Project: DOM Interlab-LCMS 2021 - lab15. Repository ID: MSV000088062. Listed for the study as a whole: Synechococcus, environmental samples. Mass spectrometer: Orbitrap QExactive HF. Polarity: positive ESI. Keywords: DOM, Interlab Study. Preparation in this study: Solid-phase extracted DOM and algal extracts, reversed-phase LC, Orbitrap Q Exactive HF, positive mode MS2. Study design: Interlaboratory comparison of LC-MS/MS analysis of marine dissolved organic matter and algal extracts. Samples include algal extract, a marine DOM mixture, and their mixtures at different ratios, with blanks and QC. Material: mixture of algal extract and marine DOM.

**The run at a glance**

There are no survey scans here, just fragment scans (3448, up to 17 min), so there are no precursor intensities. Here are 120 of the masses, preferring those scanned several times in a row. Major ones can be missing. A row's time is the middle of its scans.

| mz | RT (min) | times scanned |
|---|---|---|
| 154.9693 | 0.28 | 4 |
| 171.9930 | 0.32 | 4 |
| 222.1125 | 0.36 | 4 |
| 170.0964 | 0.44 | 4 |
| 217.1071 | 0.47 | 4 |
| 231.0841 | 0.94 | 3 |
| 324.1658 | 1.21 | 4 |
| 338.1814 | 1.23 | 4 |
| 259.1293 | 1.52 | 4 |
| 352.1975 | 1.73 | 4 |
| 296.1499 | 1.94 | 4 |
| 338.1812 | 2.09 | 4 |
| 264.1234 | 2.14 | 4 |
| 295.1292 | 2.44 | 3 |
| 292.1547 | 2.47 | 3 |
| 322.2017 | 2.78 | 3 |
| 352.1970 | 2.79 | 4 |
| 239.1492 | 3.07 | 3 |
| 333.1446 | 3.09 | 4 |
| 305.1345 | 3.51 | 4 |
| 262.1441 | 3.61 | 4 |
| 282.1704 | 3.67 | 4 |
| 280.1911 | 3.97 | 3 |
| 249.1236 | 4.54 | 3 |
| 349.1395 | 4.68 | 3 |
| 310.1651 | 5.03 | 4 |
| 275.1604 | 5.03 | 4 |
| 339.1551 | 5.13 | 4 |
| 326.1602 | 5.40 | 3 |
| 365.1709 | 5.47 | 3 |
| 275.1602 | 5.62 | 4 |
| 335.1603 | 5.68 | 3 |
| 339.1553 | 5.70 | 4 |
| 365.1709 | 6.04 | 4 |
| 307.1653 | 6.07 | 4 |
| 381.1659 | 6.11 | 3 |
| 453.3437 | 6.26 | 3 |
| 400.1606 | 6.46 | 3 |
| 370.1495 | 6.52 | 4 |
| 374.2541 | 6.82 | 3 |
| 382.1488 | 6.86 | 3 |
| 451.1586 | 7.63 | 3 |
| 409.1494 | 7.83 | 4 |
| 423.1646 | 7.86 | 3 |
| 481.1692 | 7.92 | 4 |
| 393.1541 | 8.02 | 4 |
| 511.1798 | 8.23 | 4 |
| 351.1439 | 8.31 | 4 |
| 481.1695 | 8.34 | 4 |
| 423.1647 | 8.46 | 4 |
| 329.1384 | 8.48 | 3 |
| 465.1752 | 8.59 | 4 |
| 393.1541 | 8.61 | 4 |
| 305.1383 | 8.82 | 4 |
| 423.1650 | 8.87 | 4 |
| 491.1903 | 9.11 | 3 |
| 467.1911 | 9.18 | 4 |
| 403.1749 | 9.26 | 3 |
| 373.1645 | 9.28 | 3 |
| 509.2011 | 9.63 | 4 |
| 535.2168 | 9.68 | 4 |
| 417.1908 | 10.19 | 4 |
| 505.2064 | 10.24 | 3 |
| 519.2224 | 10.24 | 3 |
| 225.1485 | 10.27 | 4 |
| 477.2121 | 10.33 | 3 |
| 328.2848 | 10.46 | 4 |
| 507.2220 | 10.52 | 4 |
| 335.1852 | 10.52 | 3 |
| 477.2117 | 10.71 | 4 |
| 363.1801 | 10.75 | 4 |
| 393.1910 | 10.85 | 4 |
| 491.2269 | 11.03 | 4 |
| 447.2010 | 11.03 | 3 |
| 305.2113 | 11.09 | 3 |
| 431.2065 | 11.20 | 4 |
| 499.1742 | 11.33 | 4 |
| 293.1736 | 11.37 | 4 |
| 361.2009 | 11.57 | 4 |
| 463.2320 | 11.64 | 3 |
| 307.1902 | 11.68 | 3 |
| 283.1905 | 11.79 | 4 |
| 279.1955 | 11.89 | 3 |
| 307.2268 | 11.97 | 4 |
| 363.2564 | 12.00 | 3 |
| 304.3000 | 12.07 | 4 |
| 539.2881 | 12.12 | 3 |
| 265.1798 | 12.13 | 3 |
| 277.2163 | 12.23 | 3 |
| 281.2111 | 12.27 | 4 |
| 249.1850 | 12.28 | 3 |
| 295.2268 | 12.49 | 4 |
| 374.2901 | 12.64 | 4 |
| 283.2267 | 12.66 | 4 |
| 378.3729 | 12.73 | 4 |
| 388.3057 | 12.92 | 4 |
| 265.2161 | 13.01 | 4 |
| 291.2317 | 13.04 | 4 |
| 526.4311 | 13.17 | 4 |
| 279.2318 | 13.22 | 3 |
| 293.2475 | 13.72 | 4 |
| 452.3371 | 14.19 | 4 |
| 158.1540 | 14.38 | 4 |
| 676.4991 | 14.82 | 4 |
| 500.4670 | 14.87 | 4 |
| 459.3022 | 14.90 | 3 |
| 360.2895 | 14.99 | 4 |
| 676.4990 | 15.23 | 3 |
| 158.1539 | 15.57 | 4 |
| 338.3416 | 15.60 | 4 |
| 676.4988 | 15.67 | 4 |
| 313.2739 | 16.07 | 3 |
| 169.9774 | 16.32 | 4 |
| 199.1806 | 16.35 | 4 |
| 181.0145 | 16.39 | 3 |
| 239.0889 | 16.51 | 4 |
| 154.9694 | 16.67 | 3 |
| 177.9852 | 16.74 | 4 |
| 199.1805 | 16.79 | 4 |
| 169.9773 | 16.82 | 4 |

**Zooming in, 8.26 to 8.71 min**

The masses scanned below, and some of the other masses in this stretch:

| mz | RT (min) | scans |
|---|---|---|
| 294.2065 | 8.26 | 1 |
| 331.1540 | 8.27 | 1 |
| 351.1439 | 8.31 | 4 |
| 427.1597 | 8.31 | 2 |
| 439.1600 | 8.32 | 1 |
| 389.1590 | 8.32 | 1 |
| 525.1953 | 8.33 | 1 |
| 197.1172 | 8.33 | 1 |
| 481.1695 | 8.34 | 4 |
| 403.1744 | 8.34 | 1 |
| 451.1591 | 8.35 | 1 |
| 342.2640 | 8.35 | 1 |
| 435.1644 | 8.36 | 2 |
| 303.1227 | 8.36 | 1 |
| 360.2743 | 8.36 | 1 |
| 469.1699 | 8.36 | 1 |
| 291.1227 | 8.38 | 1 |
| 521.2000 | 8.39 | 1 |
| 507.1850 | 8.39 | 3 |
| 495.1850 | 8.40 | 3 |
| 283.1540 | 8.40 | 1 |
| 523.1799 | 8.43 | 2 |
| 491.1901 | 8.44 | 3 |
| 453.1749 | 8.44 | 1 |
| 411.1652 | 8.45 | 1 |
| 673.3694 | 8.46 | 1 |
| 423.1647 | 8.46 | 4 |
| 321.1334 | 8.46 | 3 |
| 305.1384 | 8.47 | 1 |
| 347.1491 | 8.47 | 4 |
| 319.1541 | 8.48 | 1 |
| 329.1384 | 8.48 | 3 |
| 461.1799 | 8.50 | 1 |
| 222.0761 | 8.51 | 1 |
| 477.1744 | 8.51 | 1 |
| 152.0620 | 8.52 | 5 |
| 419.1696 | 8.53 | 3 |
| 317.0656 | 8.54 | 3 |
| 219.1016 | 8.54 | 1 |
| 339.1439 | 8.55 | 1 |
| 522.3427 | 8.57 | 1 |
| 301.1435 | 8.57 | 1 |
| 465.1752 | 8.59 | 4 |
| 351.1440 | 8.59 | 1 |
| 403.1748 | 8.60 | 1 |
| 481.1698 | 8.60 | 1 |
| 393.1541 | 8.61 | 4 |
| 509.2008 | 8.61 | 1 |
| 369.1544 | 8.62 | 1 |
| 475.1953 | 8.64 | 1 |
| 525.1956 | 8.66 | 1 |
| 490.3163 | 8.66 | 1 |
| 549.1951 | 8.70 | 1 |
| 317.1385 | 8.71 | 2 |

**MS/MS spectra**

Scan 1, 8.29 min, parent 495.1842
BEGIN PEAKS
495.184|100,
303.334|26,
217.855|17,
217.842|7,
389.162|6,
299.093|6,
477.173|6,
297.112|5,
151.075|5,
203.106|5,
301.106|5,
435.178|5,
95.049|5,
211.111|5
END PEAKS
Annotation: Mass differences fit H2O to 477.173. By mass alone: 95.049 C6H7O+. No confident formula. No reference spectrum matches.

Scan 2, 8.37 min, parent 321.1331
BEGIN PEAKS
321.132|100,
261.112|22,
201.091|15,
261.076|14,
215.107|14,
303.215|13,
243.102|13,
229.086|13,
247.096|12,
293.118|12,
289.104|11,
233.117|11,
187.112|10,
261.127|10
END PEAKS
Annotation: Composition C17H21O6+; not identified further.
Peak assignments:
  187.112: C13H15O+
  201.091: C13H13O2+
  215.107: C14H15O2+
  229.086: C14H13O3+
  233.117: C14H17O3+
  243.102: C15H15O3+
  247.096: C14H15O4+
  261.076: C14H13O5+
  261.112: C15H17O4+
  321.132: C17H21O6+ precursor

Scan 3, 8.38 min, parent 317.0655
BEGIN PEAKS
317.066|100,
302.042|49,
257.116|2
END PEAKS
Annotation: Composition C16H13O7+; not identified further.
Peak assignments:
  302.042: C15H10O7+•
  317.066: C16H13O7+ precursor

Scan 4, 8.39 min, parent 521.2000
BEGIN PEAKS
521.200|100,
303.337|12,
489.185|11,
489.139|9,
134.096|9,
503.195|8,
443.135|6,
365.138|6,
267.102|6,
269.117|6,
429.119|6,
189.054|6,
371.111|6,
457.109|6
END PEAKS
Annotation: Ion formula probably C26H33O11+. A better scan would help confirm this.

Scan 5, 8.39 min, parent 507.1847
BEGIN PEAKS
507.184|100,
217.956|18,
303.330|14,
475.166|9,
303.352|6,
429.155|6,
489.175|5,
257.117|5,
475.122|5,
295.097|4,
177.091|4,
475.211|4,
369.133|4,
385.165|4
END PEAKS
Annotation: Mass differences fit H2O to 489.175. No confident formula. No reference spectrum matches.

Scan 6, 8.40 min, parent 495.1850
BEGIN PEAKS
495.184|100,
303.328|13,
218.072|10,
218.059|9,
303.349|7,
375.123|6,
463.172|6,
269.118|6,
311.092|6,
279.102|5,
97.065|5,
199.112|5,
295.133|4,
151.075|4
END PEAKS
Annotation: Ion formula probably C24H31O11+. A better scan would help confirm this.
Peak assignments:
  97.065: C6H9O+
  151.075: C9H11O2+
  199.112: C14H15O+
  218.072: C16H10O+•
  269.118: C17H17O3+
  295.133: C19H19O3+
  375.123: C23H19O5+
  495.184: C24H31O11+ precursor

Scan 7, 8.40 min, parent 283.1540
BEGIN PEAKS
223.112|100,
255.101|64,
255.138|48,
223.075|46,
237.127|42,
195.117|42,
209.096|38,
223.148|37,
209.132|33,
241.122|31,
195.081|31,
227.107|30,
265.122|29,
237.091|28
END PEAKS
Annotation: Ion formula probably C15H23O5+. This ion alone may not settle the call.

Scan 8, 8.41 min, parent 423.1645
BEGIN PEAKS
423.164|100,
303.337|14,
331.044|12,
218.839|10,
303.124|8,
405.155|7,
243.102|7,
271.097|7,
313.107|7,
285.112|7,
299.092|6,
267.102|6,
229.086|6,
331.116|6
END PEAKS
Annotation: Ion formula probably C21H27O9+.
Peak assignments:
  229.086: C14H13O3+
  243.102: C15H15O3+
  271.097: C16H15O4+
  285.112: C17H17O4+
  303.124: C17H19O5+
  313.107: C18H17O5+
  405.155: C21H25O8+
  423.164: C21H27O9+ precursor

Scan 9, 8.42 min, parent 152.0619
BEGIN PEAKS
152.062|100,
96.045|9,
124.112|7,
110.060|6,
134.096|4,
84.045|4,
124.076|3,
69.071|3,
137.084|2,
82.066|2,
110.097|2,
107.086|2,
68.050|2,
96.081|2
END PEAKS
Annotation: No confident formula. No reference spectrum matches.

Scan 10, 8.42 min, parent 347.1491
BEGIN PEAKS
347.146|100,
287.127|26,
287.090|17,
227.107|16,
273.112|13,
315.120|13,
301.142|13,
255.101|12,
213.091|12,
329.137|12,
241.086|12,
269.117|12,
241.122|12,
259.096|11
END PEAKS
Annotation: No confident formula. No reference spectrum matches.

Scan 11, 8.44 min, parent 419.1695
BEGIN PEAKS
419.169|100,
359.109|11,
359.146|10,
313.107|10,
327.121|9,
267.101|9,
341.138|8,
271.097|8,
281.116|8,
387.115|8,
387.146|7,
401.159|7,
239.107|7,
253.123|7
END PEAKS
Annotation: C22H27O8+; most likely C22H26O8 as [M+H]+. No structure assigned.
Peak assignments:
  239.107: C16H15O2+
  253.123: C17H17O2+
  267.101: C17H15O3+
  271.097: C16H15O4+
  313.107: C18H17O5+
  387.146: C21H23O7+
  401.159: C22H25O7+
  419.169: C22H27O8+ precursor

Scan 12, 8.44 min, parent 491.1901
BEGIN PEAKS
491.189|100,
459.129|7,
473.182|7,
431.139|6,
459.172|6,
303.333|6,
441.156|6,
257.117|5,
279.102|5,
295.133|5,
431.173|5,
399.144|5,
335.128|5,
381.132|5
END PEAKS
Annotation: Ion formula probably C23H32NaO10+. A better scan would help confirm this.
Peak assignments:
  257.117: C16H17O3+
  335.128: C21H19O4+
  399.144: C22H23O7+
  491.189: C23H32NaO10+ precursor

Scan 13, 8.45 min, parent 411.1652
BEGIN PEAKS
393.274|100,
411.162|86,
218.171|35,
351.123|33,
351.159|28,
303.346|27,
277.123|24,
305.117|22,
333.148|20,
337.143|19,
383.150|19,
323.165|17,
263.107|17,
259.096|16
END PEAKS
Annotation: Ion formula probably C20H27O9+. This ion alone may not settle the call.

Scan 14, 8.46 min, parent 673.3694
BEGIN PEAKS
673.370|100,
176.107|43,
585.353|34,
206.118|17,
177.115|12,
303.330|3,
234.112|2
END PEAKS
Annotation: Candidate ion formulas, none certain: C36H53N2O10+ 0.09. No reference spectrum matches.

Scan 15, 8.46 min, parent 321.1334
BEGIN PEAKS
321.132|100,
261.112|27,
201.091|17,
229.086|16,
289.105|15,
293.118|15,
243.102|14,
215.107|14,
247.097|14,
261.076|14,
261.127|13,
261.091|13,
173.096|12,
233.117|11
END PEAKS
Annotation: Composition C17H21O6+; not identified further.
Peak assignments:
  173.096: C12H13O+
  201.091: C13H13O2+
  215.107: C14H15O2+
  229.086: C14H13O3+
  233.117: C14H17O3+
  243.102: C15H15O3+
  247.097: C14H15O4+
  261.076: C14H13O5+
  261.112: C15H17O4+
  321.132: C17H21O6+ precursor

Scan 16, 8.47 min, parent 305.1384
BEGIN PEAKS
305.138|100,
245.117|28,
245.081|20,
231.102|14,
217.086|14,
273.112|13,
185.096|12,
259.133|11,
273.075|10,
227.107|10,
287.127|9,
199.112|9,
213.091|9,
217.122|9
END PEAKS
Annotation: Composition C17H21O5+; not identified further.
Peak assignments:
  185.096: C13H13O+
  199.112: C14H15O+
  213.091: C14H13O2+
  217.086: C13H13O3+
  217.122: C14H17O2+
  227.107: C15H15O2+
  231.102: C14H15O3+
  245.081: C14H13O4+
  245.117: C15H17O3+
  259.133: C16H19O3+
  273.112: C16H17O4+
  287.127: C17H19O4+
  305.138: C17H21O5+ precursor

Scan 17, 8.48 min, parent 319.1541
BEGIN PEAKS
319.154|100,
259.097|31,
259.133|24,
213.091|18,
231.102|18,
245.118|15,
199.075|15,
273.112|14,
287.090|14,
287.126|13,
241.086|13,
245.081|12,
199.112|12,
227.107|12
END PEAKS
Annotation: Composition C18H23O5+; not identified further.
Peak assignments:
  199.075: C13H11O2+
  199.112: C14H15O+
  213.091: C14H13O2+
  227.107: C15H15O2+
  231.102: C14H15O3+
  241.086: C15H13O3+
  245.081: C14H13O4+
  245.118: C15H17O3+
  259.097: C15H15O4+
  259.133: C16H19O3+
  273.112: C16H17O4+
  319.154: C18H23O5+ precursor

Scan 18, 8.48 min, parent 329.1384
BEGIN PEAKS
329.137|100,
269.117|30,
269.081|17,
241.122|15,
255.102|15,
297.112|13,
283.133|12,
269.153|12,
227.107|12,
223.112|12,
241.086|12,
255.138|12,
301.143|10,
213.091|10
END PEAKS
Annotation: Composition C19H21O5+; not identified further.
Peak assignments:
  213.091: C14H13O2+
  223.112: C16H15O+
  227.107: C15H15O2+
  241.086: C15H13O3+
  241.122: C16H17O2+
  255.102: C16H15O3+
  255.138: C17H19O2+
  269.081: C16H13O4+
  269.117: C17H17O3+
  283.133: C18H19O3+
  297.112: C18H17O4+
  301.143: C18H21O4+
  329.137: C19H21O5+ precursor

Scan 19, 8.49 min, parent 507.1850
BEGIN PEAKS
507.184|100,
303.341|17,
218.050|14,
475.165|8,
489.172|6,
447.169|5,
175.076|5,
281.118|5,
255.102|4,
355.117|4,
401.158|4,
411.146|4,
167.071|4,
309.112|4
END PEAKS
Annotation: Ion formula probably C25H31O11+. A better scan would help confirm this.
Peak assignments:
  167.071: C9H11O3+
  175.076: C11H11O2+
  255.102: C16H15O3+
  281.118: C18H17O3+
  309.112: C19H17O4+
  355.117: C20H19O6+
  411.146: C23H23O7+
  507.184: C25H31O11+ precursor

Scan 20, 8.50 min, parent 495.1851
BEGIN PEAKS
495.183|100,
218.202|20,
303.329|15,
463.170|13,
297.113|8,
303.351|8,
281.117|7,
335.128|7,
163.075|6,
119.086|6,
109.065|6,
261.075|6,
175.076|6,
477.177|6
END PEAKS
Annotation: Mass differences fit H2O to 477.177. By mass alone: 119.086 C9H11+, 109.065 C7H9O+. No confident formula. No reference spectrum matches.

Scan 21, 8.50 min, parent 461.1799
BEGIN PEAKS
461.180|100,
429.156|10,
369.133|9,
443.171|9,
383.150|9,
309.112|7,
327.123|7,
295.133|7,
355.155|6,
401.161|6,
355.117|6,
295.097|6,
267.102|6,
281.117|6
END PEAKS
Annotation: Composition C24H29O9+; not identified further.
Peak assignments:
  267.102: C17H15O3+
  281.117: C18H17O3+
  295.097: C18H15O4+
  295.133: C19H19O3+
  309.112: C19H17O4+
  327.123: C19H19O5+
  355.117: C20H19O6+
  355.155: C21H23O5+
  369.133: C21H21O6+
  383.150: C22H23O6+
  401.161: C22H25O7+
  429.156: C23H25O8+
  443.171: C24H27O8+
  461.180: C24H29O9+ precursor

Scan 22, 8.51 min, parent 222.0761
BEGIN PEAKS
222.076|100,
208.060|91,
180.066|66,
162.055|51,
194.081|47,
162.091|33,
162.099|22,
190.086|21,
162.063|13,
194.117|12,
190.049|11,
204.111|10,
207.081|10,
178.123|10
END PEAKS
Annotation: C11H12NO4+; most likely C11H11NO4 as [M+H]+. No structure assigned.
Peak assignments:
  162.055: C9H8NO2+
  180.066: C9H10NO3+
  190.049: C10H8NO3+
  194.081: C10H12NO3+
  208.060: C10H10NO4+
  222.076: C11H12NO4+ precursor

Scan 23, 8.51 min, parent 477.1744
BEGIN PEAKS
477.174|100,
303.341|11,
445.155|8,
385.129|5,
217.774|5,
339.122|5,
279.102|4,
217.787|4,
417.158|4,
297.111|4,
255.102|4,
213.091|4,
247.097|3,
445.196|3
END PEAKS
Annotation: Mass differences fit C6H12O6 to 297.111. No confident formula. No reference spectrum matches.

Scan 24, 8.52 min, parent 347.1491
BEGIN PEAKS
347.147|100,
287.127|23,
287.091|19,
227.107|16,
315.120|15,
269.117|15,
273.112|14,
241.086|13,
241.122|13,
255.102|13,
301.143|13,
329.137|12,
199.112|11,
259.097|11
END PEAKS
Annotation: No confident formula. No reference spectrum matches.

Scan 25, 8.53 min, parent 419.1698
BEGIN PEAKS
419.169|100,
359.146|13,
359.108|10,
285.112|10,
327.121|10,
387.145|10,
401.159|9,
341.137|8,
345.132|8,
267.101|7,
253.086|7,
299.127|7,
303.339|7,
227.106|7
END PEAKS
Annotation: C22H27O8+; most likely C22H26O8 as [M+H]+. No structure assigned.
Peak assignments:
  227.106: C15H15O2+
  253.086: C16H13O3+
  267.101: C17H15O3+
  285.112: C17H17O4+
  299.127: C18H19O4+
  387.145: C21H23O7+
  401.159: C22H25O7+
  419.169: C22H27O8+ precursor

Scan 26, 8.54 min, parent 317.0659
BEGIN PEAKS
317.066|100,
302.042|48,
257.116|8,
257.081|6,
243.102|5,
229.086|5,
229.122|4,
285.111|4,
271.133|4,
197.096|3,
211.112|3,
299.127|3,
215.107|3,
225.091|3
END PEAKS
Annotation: Composition C16H13O7+; not identified further.
Peak assignments:
  229.086: C14H13O3+
  302.042: C15H10O7+•
  317.066: C16H13O7+ precursor

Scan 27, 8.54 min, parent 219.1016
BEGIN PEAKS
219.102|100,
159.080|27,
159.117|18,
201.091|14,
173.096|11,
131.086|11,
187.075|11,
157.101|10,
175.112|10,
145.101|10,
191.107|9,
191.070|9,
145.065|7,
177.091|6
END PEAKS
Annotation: Composition C13H15O3+; not identified further.
Peak assignments:
  131.086: C10H11+
  145.065: C10H9O+
  145.101: C11H13+
  157.101: C12H13+
  159.080: C11H11O+
  173.096: C12H13O+
  175.112: C12H15O+
  177.091: C11H13O2+
  187.075: C12H11O2+
  191.070: C11H11O3+
  191.107: C12H15O2+
  201.091: C13H13O2+
  219.102: C13H15O3+ precursor

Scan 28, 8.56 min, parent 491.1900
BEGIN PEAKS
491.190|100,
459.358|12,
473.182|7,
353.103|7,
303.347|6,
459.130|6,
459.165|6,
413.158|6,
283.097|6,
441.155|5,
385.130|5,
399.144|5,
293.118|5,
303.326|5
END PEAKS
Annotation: Ion formula probably C25H31O10+. A better scan would help confirm this.
Peak assignments:
  283.097: C17H15O4+
  293.118: C19H17O3+
  385.130: C21H21O7+
  399.144: C22H23O7+
  441.155: C24H25O8+
  459.165: C24H27O9+
  473.182: C25H29O9+
  491.190: C25H31O10+ precursor

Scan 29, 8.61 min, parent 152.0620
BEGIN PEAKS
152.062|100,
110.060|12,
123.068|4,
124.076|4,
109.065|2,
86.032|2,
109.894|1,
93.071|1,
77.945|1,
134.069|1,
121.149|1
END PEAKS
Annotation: No confident formula. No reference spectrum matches.

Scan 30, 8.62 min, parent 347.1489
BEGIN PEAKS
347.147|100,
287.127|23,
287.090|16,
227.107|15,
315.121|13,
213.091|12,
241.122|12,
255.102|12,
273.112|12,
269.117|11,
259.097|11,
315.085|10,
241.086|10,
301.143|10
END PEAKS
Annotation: No confident formula. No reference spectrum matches.

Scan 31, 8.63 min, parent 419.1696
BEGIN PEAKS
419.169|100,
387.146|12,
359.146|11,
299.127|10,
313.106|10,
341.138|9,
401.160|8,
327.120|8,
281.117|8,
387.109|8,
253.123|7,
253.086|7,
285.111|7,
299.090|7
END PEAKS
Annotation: Composition C22H27O8+; not identified further.
Peak assignments:
  253.086: C16H13O3+
  253.123: C17H17O2+
  281.117: C18H17O3+
  299.127: C18H19O4+
  341.138: C20H21O5+
  387.146: C21H23O7+
  401.160: C22H25O7+
  419.169: C22H27O8+ precursor

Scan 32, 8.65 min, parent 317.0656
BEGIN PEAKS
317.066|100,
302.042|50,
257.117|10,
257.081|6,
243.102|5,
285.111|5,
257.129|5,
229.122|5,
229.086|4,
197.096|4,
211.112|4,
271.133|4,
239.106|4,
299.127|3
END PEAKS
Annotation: Composition C16H13O7+; not identified further.
Peak assignments:
  229.086: C14H13O3+
  302.042: C15H10O7+•
  317.066: C16H13O7+ precursor

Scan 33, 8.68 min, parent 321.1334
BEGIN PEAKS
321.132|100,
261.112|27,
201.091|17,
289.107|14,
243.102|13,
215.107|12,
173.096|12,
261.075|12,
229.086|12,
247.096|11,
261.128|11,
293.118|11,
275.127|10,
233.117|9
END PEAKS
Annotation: Composition C17H21O6+; not identified further.
Peak assignments:
  173.096: C12H13O+
  201.091: C13H13O2+
  215.107: C14H15O2+
  229.086: C14H13O3+
  233.117: C14H17O3+
  243.102: C15H15O3+
  247.096: C14H15O4+
  261.075: C14H13O5+
  261.112: C15H17O4+
  275.127: C16H19O4+
  289.107: C16H17O5+
  321.132: C17H21O6+ precursor

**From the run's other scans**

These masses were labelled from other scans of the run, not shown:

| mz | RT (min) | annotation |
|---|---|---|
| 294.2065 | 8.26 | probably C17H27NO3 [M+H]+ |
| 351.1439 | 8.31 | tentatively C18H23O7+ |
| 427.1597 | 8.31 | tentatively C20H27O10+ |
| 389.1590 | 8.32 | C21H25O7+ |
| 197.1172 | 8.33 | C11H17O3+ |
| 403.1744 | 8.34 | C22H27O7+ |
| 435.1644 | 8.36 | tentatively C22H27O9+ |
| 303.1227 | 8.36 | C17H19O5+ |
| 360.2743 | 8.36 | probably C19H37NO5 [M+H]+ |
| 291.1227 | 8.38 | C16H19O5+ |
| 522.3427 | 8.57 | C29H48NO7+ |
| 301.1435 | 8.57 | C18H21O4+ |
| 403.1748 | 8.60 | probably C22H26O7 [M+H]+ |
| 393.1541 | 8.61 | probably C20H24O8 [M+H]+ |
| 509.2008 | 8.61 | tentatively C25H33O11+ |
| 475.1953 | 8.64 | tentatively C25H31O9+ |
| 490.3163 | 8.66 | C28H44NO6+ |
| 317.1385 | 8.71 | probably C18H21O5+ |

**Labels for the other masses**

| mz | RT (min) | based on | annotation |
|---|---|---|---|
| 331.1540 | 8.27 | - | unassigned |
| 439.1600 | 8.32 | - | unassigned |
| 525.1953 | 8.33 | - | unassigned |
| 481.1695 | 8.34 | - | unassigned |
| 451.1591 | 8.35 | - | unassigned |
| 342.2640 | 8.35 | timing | probably [M+H-H2O]+ of the molecule that gives 360.2743 (C19H37NO5) |
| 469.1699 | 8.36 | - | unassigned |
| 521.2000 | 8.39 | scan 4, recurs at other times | tentatively C26H33O11+ (perhaps background, or a peak's tail) |
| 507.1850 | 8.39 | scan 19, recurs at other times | tentatively C25H31O11+ (perhaps background, or a peak's tail) |
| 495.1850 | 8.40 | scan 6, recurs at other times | tentatively C24H31O11+ (perhaps background, or a peak's tail) |
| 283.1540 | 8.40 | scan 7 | tentatively C15H23O5+ |
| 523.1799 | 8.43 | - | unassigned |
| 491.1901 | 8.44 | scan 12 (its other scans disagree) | tentatively C23H32NaO10+ |
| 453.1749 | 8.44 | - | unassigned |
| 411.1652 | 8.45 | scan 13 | tentatively C20H27O9+ |
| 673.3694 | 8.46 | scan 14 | unassigned |
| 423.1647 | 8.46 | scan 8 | tentatively C21H27O9+ |
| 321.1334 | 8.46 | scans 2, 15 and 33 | C17H21O6+ |
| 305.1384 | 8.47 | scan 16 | C17H21O5+ |
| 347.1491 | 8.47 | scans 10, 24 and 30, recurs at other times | unassigned (perhaps background, or a peak's tail) |
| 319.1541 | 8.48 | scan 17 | C18H23O5+ |
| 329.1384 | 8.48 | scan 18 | C19H21O5+ |
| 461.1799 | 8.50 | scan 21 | C24H29O9+ |
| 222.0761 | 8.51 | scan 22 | probably C11H11NO4 [M+H]+ |
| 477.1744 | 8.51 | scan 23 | unassigned |
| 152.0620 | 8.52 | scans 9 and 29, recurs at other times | unassigned (perhaps background, or a peak's tail) |
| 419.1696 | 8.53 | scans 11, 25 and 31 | probably C22H26O8 [M+H]+ |
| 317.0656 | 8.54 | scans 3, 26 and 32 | C16H13O7+ |
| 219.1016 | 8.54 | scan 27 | C13H15O3+ |
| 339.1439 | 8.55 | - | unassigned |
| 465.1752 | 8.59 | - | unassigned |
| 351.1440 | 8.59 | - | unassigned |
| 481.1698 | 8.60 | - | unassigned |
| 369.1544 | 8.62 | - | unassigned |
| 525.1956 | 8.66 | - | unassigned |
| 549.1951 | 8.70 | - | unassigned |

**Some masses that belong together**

- At 8.36 min, 2 masses probably come from one molecule, C19H37NO5: 360.2743 [M+H]+ and 342.2640 [M+H-H2O]+.